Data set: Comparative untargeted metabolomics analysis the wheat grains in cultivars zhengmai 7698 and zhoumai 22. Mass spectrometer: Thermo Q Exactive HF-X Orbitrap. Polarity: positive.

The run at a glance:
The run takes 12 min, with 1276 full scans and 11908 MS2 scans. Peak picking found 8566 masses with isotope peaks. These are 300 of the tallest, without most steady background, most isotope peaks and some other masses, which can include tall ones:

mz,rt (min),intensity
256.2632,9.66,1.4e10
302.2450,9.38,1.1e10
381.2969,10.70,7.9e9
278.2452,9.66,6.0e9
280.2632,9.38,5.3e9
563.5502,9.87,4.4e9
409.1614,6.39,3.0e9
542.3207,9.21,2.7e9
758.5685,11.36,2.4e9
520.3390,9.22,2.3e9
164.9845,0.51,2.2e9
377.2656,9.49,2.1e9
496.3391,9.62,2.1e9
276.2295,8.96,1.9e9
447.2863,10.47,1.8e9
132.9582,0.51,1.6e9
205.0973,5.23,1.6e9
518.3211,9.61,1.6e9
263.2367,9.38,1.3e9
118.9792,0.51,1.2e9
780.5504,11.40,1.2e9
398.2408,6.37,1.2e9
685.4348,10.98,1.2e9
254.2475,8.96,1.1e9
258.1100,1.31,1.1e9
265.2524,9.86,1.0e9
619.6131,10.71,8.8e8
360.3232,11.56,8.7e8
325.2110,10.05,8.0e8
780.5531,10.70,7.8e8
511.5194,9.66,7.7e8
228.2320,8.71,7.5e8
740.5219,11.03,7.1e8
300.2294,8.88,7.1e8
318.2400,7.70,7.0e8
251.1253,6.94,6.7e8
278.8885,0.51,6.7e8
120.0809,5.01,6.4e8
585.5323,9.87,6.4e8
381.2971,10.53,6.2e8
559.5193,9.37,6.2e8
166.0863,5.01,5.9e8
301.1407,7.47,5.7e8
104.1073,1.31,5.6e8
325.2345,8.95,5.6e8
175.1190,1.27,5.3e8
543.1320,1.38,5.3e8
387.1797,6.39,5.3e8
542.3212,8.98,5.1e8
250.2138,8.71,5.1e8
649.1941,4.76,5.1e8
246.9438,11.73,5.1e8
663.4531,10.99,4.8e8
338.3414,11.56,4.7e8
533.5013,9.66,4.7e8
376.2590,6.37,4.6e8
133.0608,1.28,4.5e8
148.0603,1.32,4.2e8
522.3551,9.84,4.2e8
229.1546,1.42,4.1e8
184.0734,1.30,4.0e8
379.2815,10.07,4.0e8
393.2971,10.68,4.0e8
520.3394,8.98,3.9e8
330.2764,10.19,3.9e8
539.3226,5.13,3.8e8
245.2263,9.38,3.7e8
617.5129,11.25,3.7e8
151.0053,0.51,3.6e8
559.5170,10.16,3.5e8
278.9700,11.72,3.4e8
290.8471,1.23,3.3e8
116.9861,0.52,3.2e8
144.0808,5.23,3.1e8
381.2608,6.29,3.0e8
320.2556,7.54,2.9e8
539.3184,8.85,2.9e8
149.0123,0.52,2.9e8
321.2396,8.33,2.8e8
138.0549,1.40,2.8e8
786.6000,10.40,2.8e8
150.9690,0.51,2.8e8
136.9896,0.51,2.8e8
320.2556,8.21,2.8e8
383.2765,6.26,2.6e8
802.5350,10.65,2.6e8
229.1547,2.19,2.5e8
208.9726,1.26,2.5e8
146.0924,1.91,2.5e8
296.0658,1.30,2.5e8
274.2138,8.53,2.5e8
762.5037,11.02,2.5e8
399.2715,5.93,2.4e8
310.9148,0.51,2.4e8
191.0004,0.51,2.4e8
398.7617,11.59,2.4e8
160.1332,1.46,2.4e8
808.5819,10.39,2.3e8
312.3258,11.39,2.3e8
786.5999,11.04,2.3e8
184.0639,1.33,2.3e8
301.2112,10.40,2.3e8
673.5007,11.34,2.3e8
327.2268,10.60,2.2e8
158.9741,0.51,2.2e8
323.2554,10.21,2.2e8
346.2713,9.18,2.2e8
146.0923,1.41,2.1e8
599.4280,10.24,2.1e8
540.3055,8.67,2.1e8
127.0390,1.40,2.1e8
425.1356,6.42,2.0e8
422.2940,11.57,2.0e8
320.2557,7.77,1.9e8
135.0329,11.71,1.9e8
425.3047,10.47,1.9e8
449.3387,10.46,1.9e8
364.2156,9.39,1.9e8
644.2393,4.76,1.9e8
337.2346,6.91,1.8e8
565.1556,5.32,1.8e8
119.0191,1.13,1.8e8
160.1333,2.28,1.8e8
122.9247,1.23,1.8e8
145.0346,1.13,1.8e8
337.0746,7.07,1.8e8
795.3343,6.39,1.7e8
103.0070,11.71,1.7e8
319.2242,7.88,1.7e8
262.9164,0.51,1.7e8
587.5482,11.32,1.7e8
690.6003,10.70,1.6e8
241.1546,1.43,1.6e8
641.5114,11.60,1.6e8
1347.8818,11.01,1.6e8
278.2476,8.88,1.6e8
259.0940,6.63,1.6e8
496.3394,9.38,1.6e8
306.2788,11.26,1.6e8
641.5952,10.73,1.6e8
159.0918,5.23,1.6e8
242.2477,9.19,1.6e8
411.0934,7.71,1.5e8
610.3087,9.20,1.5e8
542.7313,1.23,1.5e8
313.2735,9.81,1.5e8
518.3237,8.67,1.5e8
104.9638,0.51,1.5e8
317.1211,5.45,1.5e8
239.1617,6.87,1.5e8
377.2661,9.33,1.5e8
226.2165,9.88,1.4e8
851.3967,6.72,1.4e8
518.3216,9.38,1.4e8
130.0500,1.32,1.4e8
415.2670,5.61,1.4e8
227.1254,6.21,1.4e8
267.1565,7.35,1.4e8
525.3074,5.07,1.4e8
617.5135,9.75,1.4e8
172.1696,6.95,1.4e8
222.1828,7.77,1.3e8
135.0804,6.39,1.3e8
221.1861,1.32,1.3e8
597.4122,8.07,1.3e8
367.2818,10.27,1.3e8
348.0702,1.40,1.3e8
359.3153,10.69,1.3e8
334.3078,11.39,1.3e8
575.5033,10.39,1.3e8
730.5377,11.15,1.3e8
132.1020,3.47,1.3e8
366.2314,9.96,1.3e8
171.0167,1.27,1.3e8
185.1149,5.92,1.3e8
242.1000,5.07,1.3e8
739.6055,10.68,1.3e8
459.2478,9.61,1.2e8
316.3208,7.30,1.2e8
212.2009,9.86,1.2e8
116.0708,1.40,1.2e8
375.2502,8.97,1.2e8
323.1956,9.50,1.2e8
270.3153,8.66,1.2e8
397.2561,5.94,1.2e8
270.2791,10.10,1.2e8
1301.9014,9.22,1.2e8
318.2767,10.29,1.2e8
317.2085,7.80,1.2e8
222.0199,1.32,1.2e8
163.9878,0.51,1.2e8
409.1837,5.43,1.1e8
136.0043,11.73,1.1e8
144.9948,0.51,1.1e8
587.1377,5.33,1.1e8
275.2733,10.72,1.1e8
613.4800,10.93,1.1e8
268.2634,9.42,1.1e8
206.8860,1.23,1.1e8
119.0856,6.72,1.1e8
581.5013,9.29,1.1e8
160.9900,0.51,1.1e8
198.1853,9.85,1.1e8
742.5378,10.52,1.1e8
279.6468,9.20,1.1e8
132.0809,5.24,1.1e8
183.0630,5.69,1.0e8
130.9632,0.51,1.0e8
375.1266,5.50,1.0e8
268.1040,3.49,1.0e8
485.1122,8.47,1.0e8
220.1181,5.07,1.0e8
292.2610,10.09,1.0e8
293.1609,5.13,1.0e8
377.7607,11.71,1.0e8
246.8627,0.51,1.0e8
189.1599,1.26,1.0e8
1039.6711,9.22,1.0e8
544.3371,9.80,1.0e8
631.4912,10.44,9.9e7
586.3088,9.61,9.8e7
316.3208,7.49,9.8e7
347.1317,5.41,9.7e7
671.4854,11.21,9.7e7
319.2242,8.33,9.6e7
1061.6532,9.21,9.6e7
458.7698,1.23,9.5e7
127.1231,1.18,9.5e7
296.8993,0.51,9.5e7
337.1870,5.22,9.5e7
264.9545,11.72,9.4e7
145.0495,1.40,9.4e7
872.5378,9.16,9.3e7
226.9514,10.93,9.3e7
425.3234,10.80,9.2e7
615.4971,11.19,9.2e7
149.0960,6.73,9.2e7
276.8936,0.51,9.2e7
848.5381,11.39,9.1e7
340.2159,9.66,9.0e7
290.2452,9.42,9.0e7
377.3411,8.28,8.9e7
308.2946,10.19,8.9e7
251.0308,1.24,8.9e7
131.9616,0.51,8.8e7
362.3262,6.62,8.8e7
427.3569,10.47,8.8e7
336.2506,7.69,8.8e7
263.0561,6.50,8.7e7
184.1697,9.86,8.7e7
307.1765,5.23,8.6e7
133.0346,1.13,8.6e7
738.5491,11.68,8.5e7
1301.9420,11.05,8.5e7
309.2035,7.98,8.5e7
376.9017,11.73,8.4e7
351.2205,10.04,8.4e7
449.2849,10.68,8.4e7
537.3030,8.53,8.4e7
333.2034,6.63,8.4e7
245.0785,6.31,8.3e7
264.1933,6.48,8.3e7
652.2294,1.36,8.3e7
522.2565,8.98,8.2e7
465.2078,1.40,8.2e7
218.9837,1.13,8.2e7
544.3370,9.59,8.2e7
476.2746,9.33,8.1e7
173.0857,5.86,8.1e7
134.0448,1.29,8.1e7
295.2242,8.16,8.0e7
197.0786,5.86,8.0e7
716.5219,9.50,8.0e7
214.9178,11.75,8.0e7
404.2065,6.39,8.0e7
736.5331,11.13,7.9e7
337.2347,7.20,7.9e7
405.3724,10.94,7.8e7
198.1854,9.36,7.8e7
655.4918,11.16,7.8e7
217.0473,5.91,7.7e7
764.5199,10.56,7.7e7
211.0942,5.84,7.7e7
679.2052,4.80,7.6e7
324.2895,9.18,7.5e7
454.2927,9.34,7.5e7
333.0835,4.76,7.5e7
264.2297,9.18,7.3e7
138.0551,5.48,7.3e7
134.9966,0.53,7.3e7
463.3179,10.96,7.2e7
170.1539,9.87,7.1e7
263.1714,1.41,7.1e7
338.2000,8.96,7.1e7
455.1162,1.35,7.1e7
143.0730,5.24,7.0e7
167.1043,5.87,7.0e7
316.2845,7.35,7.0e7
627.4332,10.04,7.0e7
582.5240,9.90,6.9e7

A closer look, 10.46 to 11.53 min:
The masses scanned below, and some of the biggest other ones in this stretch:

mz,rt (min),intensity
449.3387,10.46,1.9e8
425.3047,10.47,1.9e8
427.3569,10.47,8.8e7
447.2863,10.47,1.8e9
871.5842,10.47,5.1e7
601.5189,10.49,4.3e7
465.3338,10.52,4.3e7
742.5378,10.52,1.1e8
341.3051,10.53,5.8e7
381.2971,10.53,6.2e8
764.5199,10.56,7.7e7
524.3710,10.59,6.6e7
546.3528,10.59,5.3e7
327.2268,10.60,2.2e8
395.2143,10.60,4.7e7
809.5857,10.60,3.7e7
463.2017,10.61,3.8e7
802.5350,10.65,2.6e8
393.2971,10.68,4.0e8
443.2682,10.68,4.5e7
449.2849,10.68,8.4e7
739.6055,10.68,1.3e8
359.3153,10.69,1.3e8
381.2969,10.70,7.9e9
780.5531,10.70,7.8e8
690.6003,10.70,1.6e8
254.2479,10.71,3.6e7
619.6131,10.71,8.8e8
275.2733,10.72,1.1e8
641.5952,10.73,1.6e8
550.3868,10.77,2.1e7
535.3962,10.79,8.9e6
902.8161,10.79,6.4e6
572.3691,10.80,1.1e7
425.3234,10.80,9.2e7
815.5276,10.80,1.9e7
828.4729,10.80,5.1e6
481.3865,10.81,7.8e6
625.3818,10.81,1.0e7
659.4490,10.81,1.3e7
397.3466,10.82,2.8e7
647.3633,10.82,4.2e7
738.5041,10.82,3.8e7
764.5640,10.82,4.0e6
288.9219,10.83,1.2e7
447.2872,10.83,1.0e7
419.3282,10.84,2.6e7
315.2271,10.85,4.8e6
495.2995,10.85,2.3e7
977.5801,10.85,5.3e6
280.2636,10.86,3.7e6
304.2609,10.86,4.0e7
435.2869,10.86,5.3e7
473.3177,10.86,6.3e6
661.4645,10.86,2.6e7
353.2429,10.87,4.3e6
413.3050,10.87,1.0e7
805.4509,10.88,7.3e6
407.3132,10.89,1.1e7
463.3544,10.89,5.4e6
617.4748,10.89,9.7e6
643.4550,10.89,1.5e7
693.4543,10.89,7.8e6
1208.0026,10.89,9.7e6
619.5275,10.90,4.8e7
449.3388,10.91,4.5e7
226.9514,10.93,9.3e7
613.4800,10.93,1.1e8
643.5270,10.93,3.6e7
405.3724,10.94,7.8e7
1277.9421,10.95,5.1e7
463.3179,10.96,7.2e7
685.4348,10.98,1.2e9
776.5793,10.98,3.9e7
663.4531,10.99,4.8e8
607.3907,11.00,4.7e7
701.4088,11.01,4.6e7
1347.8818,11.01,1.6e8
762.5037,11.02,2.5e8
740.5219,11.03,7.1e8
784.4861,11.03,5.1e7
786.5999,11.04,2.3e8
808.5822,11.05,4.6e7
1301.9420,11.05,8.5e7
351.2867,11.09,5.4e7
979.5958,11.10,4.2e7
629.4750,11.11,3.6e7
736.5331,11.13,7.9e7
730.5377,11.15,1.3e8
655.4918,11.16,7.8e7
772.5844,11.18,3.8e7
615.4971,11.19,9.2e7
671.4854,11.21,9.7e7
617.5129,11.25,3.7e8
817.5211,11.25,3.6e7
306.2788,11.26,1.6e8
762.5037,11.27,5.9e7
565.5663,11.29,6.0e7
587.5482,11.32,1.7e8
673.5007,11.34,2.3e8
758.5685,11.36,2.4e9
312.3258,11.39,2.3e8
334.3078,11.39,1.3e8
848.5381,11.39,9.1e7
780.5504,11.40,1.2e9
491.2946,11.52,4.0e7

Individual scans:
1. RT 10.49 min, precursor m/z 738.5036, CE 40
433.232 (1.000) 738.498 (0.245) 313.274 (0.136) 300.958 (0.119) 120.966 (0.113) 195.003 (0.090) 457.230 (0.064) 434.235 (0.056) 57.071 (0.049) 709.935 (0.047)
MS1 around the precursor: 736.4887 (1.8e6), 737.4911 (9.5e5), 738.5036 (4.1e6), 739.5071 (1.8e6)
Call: Likely LNAPE 16:0/N-18:2, CCCCCC=CCC=CCCCCCCCC(=O)NCCOP(=O)(O)OCC(O)COC(=O)CCCCCCCCCCCCCCC or a close isomer (C39H74NO8P, [M+Na]+). Likely class: Glycerophospholipids.
Assigned peaks:
57.071: C4H9+
195.003: C3H9NaO6P+
313.274: C19H37O3+
433.232: C19H39NaO7P+

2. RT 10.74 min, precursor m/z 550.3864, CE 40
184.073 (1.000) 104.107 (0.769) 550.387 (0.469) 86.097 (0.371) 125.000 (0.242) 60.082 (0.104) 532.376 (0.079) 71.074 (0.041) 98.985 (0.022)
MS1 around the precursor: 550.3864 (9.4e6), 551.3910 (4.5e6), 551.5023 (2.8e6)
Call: Fragments are those of a lysophosphatidylcholine. Mass fits LPC 20:1, C28H56NO7P, as [M+H]+.
Assigned peaks:
60.082: C3H10N+
86.097: C5H12N+
104.107: C5H14NO+
125.000: C2H6O4P+
184.073: C5H15NO4P+
532.376: C28H55NO6P+ loss of H2O
550.387: C28H57NO7P+ precursor

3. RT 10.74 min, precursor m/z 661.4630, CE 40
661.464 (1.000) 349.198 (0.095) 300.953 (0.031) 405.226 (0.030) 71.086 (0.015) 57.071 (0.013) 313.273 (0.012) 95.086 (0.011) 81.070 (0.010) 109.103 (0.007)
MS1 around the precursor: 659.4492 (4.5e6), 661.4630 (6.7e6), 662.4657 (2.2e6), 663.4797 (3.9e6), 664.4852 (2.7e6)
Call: Likely formula C37H66O8 ([M+Na]+, ion C37H66NaO8+).
Assigned peaks:
57.071: C4H9+
71.086: C5H11+
81.070: C6H9+
95.086: C7H11+
313.273: C19H37O3+
349.198: C18H30NaO5+
405.226: C21H34NaO6+
661.464: C37H66NaO8+ precursor
Candidates for C37H66O8 [M+Na]+, with the chance of each:
CCCCCCCCCCCCCCCC(=O)OCC(O)COC(=O)CC=CCC1C(O)CC(O)C1C=CC(O)CCCCC, p=0.07
CCCCCC(O)C=CC1C(O)CC(O)C1CC=CCC(=O)OCC(O)COC(=O)CCCCCCCCCCCCC(C)C, p=0.06
something else, p=0.87

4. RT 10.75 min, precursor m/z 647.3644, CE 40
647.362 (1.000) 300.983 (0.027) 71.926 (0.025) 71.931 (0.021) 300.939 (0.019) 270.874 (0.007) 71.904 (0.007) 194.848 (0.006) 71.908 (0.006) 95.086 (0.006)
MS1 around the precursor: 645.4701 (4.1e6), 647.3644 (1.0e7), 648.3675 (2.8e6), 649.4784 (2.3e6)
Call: Low-mass fragments fit 95.086 C7H11+.

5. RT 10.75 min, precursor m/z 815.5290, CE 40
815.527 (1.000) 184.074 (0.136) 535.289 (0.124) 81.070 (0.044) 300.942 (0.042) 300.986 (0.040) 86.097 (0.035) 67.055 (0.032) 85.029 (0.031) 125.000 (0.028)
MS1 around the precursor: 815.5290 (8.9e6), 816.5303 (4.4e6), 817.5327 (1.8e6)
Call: Low-mass fragments fit 86.097 C5H12N+, 85.029 C4H5O2+, 81.070 C6H9+, 67.055 C5H7+.

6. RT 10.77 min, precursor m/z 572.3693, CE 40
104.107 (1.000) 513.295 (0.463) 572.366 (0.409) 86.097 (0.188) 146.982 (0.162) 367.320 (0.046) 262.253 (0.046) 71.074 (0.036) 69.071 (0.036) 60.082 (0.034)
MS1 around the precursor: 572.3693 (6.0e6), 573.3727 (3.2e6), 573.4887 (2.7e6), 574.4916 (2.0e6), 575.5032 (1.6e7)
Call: Elutes with scan 2, and the two masses fit one molecule, C28H56NO7P, as [M+H]+ there and [M+Na]+ here. The ion is then C28H56NNaO7P+.
Assigned peaks:
86.097: C5H12N+
104.107: C5H14NO+
146.982: C2H5NaO4P+
262.253: C18H32N+
513.295: C25H47NaO7P+ loss of C3H9N
572.366: C28H56NNaO7P+ precursor

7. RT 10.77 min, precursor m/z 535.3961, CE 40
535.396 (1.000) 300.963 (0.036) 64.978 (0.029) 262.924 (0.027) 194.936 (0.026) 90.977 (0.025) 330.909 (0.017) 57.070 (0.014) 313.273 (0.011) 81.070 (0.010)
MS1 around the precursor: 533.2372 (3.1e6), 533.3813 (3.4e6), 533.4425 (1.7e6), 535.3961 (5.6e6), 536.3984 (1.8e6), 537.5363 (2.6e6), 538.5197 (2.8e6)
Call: Low-mass fragments fit 81.070 C6H9+, 57.070 C4H9+.

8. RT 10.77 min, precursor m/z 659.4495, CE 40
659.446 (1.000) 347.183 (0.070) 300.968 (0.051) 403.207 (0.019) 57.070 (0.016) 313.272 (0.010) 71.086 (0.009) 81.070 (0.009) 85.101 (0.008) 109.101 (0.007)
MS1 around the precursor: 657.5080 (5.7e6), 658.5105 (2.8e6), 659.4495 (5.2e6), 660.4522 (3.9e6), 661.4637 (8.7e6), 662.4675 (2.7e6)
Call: Low-mass fragments fit 109.101 C8H13+, 85.101 C6H13+, 81.070 C6H9+, 71.086 C5H11+, 57.070 C4H9+.

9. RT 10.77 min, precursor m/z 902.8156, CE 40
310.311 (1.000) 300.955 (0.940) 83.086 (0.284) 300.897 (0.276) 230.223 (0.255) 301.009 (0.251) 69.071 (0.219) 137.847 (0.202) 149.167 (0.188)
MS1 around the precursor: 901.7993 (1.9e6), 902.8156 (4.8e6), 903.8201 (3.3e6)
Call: Composition C57H108NO6+; not identified further.

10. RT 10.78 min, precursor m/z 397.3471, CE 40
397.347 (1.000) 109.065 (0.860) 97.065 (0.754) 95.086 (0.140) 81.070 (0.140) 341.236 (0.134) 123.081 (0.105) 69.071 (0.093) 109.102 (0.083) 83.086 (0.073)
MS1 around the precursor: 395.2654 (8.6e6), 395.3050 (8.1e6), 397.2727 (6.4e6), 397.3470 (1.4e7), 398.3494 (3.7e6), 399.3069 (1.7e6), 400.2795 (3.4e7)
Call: Likely formula C28H44O ([M+H]+, ion C28H45O+). Likely class: Steroids and steroid derivatives.
Assigned peaks:
69.071: C5H9+
81.070: C6H9+
83.086: C6H11+
95.086: C7H11+
97.065: C6H9O+
109.065: C7H9O+
109.102: C8H13+
123.081: C8H11O+
397.347: C28H45O+ precursor

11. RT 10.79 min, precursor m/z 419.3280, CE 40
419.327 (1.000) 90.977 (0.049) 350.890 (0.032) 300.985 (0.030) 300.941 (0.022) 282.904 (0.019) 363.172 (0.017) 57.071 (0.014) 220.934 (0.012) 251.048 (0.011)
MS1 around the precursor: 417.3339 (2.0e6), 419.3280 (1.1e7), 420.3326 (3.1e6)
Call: Appears at about the same time as scan 10, and together they fit one molecule, C28H44O, as [M+H]+ there and [M+Na]+ here. From this scan alone: Low-mass fragments fit 57.071 C4H9+.

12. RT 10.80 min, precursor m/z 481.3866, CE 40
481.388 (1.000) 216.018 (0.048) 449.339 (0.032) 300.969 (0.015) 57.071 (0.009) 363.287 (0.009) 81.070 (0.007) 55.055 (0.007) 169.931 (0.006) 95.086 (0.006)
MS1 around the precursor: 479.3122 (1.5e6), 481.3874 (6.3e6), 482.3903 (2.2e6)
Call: Low-mass fragments fit 95.086 C7H11+, 81.070 C6H9+, 57.071 C4H9+, 55.055 C4H7+.

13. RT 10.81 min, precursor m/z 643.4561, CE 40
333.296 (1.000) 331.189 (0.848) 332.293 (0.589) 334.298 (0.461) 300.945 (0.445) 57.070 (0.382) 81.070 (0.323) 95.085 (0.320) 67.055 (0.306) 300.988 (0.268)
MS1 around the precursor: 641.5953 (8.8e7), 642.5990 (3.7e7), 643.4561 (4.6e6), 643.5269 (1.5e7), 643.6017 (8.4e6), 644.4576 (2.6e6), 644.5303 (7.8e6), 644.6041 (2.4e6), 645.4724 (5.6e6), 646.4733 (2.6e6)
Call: Low-mass fragments fit 95.085 C7H11+, 81.070 C6H9+, 67.055 C5H7+, 57.070 C4H9+. The spectrum may be mixed.

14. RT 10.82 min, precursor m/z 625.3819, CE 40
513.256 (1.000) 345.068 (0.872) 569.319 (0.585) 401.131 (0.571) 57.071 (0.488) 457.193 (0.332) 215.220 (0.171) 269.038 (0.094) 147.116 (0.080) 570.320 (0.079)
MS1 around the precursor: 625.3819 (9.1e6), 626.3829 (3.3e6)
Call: Low-mass fragments fit 147.116 C11H15+, 57.071 C4H9+.

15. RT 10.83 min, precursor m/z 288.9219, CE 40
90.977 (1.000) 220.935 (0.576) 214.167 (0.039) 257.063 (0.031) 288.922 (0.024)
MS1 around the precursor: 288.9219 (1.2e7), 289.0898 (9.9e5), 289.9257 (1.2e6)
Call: Reads as inorganic or metal-containing ion.

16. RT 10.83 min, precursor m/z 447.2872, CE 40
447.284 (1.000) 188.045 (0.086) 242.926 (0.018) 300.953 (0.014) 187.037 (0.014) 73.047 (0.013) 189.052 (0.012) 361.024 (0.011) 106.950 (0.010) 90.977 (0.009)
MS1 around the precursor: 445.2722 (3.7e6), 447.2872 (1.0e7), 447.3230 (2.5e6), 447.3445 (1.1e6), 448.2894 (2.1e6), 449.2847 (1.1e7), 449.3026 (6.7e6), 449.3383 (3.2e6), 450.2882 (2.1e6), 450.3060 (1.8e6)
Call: Candidate ion formulas, none certain: C23H44O6P+, score 0.33.

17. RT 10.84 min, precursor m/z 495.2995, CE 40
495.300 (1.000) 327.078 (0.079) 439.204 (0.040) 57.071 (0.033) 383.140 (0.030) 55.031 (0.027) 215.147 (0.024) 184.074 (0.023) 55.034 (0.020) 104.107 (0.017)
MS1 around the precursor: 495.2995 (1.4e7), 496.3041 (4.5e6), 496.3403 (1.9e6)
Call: Composition C29H45NaO3P+; not identified further. This ion alone may not settle the call.

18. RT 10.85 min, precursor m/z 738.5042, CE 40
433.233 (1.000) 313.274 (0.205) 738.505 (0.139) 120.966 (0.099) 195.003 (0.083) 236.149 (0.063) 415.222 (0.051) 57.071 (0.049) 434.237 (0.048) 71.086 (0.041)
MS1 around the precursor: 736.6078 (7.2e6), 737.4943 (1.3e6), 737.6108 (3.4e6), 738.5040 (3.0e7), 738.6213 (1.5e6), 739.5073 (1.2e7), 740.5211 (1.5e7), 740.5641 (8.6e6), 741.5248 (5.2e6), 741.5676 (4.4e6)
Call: Likely LNAPE 16:0/N-18:2, CCCCCC=CCC=CCCCCCCCC(=O)NCCOP(=O)(O)OCC(O)COC(=O)CCCCCCCCCCCCCCC or a close isomer (C39H74NO8P, [M+Na]+). Likely class: Glycerophospholipids.
Assigned peaks:
57.071: C4H9+
71.086: C5H11+
195.003: C3H9NaO6P+
236.149: C10H22NO5+
313.274: C19H37O3+
415.222: C19H37NaO6P+
433.233: C19H39NaO7P+
738.505: C39H74NNaO8P+ precursor

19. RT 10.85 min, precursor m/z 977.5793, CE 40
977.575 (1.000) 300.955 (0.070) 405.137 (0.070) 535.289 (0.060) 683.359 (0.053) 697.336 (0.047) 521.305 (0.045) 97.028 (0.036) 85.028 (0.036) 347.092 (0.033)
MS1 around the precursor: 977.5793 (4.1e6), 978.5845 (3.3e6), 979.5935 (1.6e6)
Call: Low-mass fragments fit 85.028 C4H5O2+.

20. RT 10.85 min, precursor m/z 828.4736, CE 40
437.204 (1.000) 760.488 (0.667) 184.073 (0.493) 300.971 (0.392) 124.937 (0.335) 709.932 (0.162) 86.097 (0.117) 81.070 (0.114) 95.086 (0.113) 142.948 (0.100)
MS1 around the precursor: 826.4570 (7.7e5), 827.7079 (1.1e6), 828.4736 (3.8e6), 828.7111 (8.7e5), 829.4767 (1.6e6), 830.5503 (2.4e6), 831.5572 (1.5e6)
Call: Low-mass fragments fit 95.086 C7H11+, 86.097 C5H12N+, 81.070 C6H9+.

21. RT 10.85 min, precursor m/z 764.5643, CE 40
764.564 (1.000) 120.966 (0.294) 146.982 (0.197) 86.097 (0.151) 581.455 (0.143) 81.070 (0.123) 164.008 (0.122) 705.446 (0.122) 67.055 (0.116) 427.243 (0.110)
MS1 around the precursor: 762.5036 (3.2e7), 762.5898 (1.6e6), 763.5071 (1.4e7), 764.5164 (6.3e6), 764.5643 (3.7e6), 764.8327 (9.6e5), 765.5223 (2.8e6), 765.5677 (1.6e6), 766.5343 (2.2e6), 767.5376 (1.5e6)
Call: Low-mass fragments fit 86.097 C5H12N+, 81.070 C6H9+, 67.055 C5H7+. The spectrum may be mixed.

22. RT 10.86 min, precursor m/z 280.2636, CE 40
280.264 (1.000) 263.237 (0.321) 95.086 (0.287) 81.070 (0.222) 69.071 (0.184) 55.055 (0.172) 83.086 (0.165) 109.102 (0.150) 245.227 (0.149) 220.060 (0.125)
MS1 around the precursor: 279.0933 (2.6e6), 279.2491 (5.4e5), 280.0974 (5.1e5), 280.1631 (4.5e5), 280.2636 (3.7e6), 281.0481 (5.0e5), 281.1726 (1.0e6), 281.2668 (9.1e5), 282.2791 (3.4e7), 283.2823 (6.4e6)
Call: Composition C18H34NO+; not identified further.
Assigned peaks:
55.055: C4H7+
69.071: C5H9+
81.070: C6H9+
83.086: C6H11+
95.086: C7H11+
109.102: C8H13+
245.227: C18H29+ loss of H2O + NH3
263.237: C18H31O+ loss of NH3
280.264: C18H34NO+ precursor

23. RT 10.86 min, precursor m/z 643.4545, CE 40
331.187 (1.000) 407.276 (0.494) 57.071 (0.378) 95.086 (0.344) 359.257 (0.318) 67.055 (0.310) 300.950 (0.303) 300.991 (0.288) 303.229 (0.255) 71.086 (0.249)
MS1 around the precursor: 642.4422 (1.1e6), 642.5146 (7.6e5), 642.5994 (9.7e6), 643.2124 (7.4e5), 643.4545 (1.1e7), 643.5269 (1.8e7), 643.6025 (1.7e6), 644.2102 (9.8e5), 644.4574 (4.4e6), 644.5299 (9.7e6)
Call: Tentative composition C37H64NaO7+. This ion alone may not settle the call. The spectrum may be mixed.
Assigned peaks:
57.071: C4H9+
67.055: C5H7+
71.086: C5H11+
95.086: C7H11+
303.229: C18H32NaO2+
359.257: C21H36NaO3+
407.276: C22H40NaO5+

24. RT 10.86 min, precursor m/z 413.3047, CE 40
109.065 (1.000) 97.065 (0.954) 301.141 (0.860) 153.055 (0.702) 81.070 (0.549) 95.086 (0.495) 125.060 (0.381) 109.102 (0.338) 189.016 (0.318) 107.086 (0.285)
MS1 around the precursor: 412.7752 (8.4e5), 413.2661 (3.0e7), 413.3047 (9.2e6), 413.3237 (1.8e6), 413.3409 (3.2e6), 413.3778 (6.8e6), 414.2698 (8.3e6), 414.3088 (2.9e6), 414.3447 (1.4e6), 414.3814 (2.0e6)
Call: Likely formula C27H40O3 ([M+H]+, ion C27H41O3+). The spectrum may be mixed.
Assigned peaks:
81.070: C6H9+
95.086: C7H11+
97.065: C6H9O+
107.086: C8H11+
109.065: C7H9O+
109.102: C8H13+
125.060: C7H9O2+
153.055: C8H9O3+
Candidates for C27H40O3 [M+H]+, with the chance of each:
Testosterone cypionate, CC12CCC(=O)C=C1CCC1C2CCC2(C)C(OC(=O)CCC3CCCC3)CCC12, p=0.08
CC(=CCCC(C)C1CCC2C3CCC4=CC(=O)CCC4(C)C3CCC12C)C(=O)O, p=0.04
something else, p=0.88

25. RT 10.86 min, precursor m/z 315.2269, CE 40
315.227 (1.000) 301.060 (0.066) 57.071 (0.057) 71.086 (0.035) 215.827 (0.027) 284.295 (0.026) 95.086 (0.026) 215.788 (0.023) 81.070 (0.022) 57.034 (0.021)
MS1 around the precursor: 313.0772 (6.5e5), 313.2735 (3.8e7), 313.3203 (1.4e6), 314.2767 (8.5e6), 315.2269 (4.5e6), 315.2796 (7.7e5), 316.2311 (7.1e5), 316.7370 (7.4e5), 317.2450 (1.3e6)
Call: Low-mass fragments fit 95.086 C7H11+, 81.070 C6H9+, 71.086 C5H11+, 57.071 C4H9+, 57.034 C3H5O+.

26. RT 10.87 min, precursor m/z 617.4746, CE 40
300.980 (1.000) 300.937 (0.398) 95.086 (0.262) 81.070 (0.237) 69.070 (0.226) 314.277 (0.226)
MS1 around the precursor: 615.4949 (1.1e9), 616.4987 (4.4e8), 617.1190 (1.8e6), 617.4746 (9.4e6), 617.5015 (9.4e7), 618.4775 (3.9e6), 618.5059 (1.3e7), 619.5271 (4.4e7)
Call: Low-mass fragments fit 95.086 C7H11+, 81.070 C6H9+, 69.070 C5H9+. The spectrum may be mixed.

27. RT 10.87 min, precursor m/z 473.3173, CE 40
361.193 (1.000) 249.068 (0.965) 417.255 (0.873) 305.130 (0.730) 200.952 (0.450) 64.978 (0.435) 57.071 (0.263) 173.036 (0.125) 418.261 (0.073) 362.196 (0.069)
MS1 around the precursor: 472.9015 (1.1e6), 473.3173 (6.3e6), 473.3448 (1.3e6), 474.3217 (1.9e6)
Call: Likely formula C29H45O3P ([M+H]+, ion C29H46O3P+). Likely class: Benzene and substituted derivatives.
Assigned peaks:
57.071: C4H9+
173.036: C7H10O3P+
249.068: C13H14O3P+
305.130: C17H22O3P+
361.193: C21H30O3P+
417.255: C25H38O3P+ loss of C4H8
Candidates for C29H45O3P [M+H]+, with the chance of each:
CC(C)(C)c1ccc(OP(C)(=O)Oc2ccc(C(C)(C)C)cc2C(C)(C)C)c(C(C)(C)C)c1, p=0.25
bis(2,4-ditert-butylphenyl) methyl phosphite, COP(Oc1ccc(C(C)(C)C)cc1C(C)(C)C)Oc1ccc(C(C)(C)C)cc1C(C)(C)C, p=0.14
Cc1cc(C(C)(C)C)c(OP(O)Oc2ccc(C(C)(C)C)cc2C(C)(C)C)c(C(C)(C)C)c1, p=0.11
something else, p=0.50

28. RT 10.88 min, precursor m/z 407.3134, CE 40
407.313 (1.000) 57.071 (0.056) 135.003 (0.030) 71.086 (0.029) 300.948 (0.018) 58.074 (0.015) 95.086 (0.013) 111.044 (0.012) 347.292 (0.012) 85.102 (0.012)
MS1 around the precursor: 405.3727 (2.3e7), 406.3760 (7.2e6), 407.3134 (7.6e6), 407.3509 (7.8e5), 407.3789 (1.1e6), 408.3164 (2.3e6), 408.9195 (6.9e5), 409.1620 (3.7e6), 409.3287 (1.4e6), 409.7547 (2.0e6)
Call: Low-mass fragments fit 111.044 C6H7O2+, 95.086 C7H11+, 85.102 C6H13+, 71.086 C5H11+, 57.071 C4H9+.

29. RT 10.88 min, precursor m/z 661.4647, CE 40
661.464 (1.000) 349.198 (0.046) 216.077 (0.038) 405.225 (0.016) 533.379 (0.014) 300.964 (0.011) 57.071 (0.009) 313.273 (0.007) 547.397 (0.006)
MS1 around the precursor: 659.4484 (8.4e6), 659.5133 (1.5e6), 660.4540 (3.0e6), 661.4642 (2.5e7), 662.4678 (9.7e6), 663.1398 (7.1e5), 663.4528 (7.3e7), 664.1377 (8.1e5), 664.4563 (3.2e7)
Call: Likely formula C37H66O8 ([M+Na]+, ion C37H66NaO8+).
Assigned peaks:
57.071: C4H9+
216.077: C11H13NaO3+•
349.198: C18H30NaO5+
405.225: C21H34NaO6+
547.397: C31H56NaO6+
661.464: C37H66NaO8+ precursor
Candidates for C37H66O8 [M+Na]+, with the chance of each:
CCCCCCCCCCCCCCCC(=O)OCC(O)COC(=O)CC=CCC1C(O)CC(O)C1C=CC(O)CCCCC, p=0.17
CCCCCC(O)C=CC1C(O)CC(O)C1CC=CCC(=O)OCC(O)COC(=O)CCCCCCCCCCCCC(C)C, p=0.15
something else, p=0.68

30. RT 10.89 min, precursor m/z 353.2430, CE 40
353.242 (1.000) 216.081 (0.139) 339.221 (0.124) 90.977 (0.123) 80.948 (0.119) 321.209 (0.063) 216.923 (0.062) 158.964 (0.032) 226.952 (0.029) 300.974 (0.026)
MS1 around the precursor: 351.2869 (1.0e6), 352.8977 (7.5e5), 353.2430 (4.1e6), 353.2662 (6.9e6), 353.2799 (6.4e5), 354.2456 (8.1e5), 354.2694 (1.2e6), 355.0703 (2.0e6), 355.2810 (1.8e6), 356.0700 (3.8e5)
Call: No annotation. The spectrum may be mixed.

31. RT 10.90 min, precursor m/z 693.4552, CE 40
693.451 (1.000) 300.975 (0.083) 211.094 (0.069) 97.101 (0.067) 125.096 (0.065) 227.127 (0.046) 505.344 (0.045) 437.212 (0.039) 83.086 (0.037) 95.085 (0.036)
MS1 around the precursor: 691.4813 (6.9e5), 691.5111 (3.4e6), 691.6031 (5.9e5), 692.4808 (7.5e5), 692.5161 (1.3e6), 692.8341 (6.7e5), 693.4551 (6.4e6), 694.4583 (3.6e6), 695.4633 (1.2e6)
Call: Low-mass fragments fit 97.101 C7H13+, 95.085 C7H11+, 83.086 C6H11+.

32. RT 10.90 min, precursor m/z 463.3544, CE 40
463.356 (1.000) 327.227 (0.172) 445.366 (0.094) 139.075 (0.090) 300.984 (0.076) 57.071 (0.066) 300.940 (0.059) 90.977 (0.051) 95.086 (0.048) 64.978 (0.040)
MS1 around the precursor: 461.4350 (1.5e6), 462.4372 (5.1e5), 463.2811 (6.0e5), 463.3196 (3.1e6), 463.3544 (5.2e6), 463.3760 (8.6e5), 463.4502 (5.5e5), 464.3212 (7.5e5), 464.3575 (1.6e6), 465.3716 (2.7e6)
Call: Composition C30H48NaO2+; not identified further. This ion alone may not settle the call.

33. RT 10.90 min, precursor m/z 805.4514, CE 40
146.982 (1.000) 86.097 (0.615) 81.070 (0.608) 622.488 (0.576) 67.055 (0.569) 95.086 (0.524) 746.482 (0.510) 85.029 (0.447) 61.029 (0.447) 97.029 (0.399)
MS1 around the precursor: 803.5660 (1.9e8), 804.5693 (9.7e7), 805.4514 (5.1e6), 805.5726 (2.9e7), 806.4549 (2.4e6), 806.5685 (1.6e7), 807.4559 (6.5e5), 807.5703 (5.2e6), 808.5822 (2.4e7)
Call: Low-mass fragments fit 97.029 C5H5O2+, 95.086 C7H11+, 86.097 C5H12N+, 85.029 C4H5O2+, 81.070 C6H9+, 67.055 C5H7+, 61.029 C2H5O2+. Possible markers: 86.097 (leucine or isoleucine immonium). The spectrum may be mixed.

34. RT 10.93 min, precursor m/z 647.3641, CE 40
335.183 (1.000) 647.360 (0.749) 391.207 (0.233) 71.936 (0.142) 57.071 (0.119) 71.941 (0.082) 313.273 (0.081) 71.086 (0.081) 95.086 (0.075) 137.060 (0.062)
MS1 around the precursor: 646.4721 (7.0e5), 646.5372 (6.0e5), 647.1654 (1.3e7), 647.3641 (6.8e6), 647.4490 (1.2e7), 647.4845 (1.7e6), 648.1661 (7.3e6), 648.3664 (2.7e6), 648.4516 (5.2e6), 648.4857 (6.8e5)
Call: Low-mass fragments fit 95.086 C7H11+, 71.086 C5H11+, 57.071 C4H9+. The spectrum may be mixed.

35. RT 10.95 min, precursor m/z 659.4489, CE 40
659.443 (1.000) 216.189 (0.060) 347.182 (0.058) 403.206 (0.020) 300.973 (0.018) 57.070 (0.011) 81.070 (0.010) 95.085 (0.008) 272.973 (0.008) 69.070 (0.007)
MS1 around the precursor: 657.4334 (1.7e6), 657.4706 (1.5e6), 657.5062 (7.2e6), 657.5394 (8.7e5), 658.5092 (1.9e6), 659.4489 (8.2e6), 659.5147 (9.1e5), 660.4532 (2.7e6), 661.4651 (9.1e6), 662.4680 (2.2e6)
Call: Low-mass fragments fit 95.085 C7H11+, 81.070 C6H9+, 69.070 C5H9+, 57.070 C4H9+.

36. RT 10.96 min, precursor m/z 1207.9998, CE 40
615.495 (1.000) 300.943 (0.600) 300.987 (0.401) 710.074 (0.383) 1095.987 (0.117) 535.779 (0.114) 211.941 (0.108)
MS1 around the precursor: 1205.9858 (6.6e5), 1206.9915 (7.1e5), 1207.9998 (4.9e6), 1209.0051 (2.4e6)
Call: Composition C74H136NaO10+; not identified further. This ion alone may not settle the call. Much of the strong signal is not assigned to this ion.

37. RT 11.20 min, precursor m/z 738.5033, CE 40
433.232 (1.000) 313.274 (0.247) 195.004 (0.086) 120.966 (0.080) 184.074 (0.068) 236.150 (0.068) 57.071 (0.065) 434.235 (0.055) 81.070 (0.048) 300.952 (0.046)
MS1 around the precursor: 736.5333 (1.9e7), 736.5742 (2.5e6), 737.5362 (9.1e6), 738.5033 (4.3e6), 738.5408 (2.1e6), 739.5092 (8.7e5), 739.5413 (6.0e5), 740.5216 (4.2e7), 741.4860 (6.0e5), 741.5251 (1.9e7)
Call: Likely LNAPE 16:0/N-18:2, CCCCCC=CCC=CCCCCCCCC(=O)NCCOP(=O)(O)OCC(O)COC(=O)CCCCCCCCCCCCCCC or a close isomer (C39H74NO8P, [M+Na]+).
Assigned peaks:
57.071: C4H9+
81.070: C6H9+
195.004: C3H9NaO6P+
236.150: C10H22NO5+
313.274: C19H37O3+
433.232: C19H39NaO7P+

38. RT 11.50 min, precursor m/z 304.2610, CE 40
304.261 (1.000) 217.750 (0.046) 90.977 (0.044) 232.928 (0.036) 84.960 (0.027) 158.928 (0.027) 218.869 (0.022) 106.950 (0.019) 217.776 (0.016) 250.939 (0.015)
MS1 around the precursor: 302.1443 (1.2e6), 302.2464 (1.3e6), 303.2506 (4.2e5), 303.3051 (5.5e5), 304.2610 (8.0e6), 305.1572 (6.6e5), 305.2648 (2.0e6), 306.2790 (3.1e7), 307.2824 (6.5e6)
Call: Tentative composition C18H35NNaO+. This ion alone may not settle the call.

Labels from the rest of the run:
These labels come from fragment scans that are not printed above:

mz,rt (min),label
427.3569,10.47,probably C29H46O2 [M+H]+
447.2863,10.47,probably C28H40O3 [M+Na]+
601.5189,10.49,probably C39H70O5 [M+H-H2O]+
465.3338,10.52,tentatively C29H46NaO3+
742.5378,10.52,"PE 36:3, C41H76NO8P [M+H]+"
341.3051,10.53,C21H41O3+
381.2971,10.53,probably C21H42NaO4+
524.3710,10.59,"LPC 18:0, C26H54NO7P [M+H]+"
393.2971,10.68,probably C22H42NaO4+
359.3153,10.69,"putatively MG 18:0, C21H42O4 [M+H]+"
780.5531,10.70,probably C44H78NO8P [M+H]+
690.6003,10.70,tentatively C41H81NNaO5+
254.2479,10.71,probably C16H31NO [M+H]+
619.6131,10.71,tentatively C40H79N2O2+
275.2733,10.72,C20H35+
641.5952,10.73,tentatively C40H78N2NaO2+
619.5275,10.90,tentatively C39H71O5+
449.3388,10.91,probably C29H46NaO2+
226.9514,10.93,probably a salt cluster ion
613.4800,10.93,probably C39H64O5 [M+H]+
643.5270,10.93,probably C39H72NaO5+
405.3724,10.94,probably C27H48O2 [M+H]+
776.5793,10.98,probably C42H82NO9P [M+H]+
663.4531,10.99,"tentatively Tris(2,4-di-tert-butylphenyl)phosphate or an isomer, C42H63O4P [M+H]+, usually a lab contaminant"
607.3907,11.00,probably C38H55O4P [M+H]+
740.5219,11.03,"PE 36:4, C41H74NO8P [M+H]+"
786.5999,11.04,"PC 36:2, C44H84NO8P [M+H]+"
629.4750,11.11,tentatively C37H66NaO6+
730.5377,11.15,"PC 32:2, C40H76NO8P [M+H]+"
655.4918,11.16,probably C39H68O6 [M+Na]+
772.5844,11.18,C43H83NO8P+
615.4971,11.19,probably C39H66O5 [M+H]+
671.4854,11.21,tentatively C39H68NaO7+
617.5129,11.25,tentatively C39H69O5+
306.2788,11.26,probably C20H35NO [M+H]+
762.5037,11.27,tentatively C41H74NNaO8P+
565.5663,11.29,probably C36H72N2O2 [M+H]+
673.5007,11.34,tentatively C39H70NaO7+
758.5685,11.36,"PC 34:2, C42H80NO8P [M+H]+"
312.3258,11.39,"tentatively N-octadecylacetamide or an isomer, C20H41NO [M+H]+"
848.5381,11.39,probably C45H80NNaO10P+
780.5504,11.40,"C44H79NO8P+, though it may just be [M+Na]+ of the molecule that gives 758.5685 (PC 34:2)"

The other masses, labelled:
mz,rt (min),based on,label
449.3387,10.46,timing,probably [M+Na]+ of the molecule that gives 427.3569 (C29H46O2)
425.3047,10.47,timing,probably [M+H]+ of the molecule that gives 447.2863 (C28H40O3)
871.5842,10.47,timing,probably [2M+Na]+ of the molecule that gives 447.2863 (C28H40O3)
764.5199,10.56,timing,probably [M+Na]+ of the molecule that gives 742.5378 (PE 36:3)
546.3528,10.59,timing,probably [M+Na]+ of the molecule that gives 524.3710 (LPC 18:0)
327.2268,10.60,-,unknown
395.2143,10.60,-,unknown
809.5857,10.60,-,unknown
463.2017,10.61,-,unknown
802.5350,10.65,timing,probably [M+Na]+ of the molecule that gives 780.5531 (C44H78NO8P)
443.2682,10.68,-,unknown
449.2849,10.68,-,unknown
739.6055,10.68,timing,probably [2M+Na]+ of the molecule that gives 359.3153 (putatively MG 18:0)
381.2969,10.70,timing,probably [M+Na]+ of the molecule that gives 359.3153 (putatively MG 18:0)
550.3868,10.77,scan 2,"LPC 20:1, C28H56NO7P [M+H]+"
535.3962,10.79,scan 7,unknown
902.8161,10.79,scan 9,probably C57H108NO6+
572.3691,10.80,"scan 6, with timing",probably [M+Na]+ of the molecule that gives 550.3868 (LPC 20:1)
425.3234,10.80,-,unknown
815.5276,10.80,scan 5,unknown
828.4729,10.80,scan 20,unknown
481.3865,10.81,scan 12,unknown
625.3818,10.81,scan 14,unknown
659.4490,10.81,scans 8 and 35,unknown
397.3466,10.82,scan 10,probably C28H44O [M+H]+
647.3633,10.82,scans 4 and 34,unknown
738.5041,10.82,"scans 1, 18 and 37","likely LNAPE 16:0/N-18:2 or an isomer, C39H74NO8P [M+Na]+"
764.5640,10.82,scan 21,unknown
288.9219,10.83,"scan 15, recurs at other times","probably an inorganic or metal-containing ion (perhaps background, or a peak's tail)"
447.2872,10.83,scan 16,unknown
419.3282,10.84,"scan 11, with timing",probably [M+Na]+ of the molecule that gives 397.3466 (C28H44O)
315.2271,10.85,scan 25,unknown
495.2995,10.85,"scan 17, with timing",probably [M+Na]+ of the molecule that gives 473.3177 (C29H45O3P)
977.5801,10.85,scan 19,unknown
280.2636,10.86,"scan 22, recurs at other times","C18H34NO+ (perhaps background, or a peak's tail)"
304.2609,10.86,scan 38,tentatively C18H35NNaO+
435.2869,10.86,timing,probably [M+Na]+ of the molecule that gives 413.3050 (C27H40O3)
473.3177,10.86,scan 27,probably C29H45O3P [M+H]+
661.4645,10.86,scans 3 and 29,probably C37H66O8 [M+Na]+
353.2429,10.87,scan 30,unknown
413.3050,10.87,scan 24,probably C27H40O3 [M+H]+ (the spectrum may be mixed)
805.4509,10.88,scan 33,unknown
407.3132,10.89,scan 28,unknown
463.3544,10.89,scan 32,probably C30H48NaO2+
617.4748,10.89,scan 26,unknown
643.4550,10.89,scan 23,tentatively C37H64NaO7+ (the spectrum may be mixed)
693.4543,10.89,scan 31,unknown
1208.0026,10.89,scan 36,probably C74H136NaO10+ (the spectrum may be mixed)
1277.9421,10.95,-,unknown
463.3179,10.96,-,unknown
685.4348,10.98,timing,"probably [M+Na]+ of the molecule that gives 663.4531 (tentatively Tris(2,4-di-tert-butylphenyl)phosphate or an isomer), usually a lab contaminant"
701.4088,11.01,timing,"probably [M+K]+ of the molecule that gives 663.4531 (tentatively Tris(2,4-di-tert-butylphenyl)phosphate or an isomer), usually a lab contaminant"
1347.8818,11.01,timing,"probably [2M+Na]+ of the molecule that gives 663.4531 (tentatively Tris(2,4-di-tert-butylphenyl)phosphate or an isomer), usually a lab contaminant"
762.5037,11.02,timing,probably [M+Na]+ of the molecule that gives 740.5219 (PE 36:4)
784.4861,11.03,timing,probably [M+2Na-H]+ of the molecule that gives 740.5219 (PE 36:4)
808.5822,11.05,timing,probably [M+Na]+ of the molecule that gives 786.5999 (PC 36:2)
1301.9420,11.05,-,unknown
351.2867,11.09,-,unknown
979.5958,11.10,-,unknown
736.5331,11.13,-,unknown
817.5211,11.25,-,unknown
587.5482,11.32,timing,probably [M+Na]+ of the molecule that gives 565.5663 (C36H72N2O2)
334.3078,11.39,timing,probably [M+Na]+ of the molecule that gives 312.3258 (tentatively N-octadecylacetamide or an isomer)
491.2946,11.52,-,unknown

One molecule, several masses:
- At 10.47 min, 3 masses probably come from one molecule, C28H40O3: 447.2863 [M+Na]+, 425.3047 [M+H]+ and 871.5842 [2M+Na]+.
- At 10.47 min, 2 masses probably come from one molecule, C29H46O2: 427.3569 [M+H]+ and 449.3387 [M+Na]+.
- At 10.52 min, 2 masses probably come from one molecule, PE 36:3 (C41H76NO8P): 742.5378 [M+H]+ and 764.5199 [M+Na]+.
- At 10.59 min, 2 masses probably come from one molecule, LPC 18:0 (C26H54NO7P): 524.3710 [M+H]+ and 546.3528 [M+Na]+.
- At 10.69 min, 3 masses probably come from one molecule, putatively MG 18:0 (C21H42O4): 359.3153 [M+H]+, 381.2969 [M+Na]+ and 739.6055 [2M+Na]+.
- At 10.70 min, 2 masses probably come from one molecule, C44H78NO8P: 780.5531 [M+H]+ and 802.5350 [M+Na]+.
- At 10.77 min, 2 masses probably come from one molecule, LPC 20:1 (C28H56NO7P): 550.3868 [M+H]+ and 572.3691 [M+Na]+.
- At 10.82 min, 2 masses probably come from one molecule, C28H44O: 397.3466 [M+H]+ and 419.3282 [M+Na]+.
- At 10.86 min, 2 masses probably come from one molecule, C29H45O3P: 473.3177 [M+H]+ and 495.2995 [M+Na]+.
- At 10.87 min, 2 masses probably come from one molecule, C27H40O3: 413.3050 [M+H]+ and 435.2869 [M+Na]+.
- At 10.99 min, 4 masses probably come from one molecule, tentatively Tris(2,4-di-tert-butylphenyl)phosphate or an isomer (C42H63O4P), usually a lab contaminant: 663.4531 [M+H]+, 685.4348 [M+Na]+, 701.4088 [M+K]+ and 1347.8818 [2M+Na]+.
- At 11.03 min, 3 masses probably come from one molecule, PE 36:4 (C41H74NO8P): 740.5219 [M+H]+, 762.5037 [M+Na]+ and 784.4861 [M+2Na-H]+.
- At 11.04 min, 2 masses probably come from one molecule, PC 36:2 (C44H84NO8P): 786.5999 [M+H]+ and 808.5822 [M+Na]+.
- At 11.29 min, 2 masses probably come from one molecule, C36H72N2O2: 565.5663 [M+H]+ and 587.5482 [M+Na]+.
- At 11.39 min, 2 masses probably come from one molecule, tentatively N-octadecylacetamide or an isomer (C20H41NO): 312.3258 [M+H]+ and 334.3078 [M+Na]+.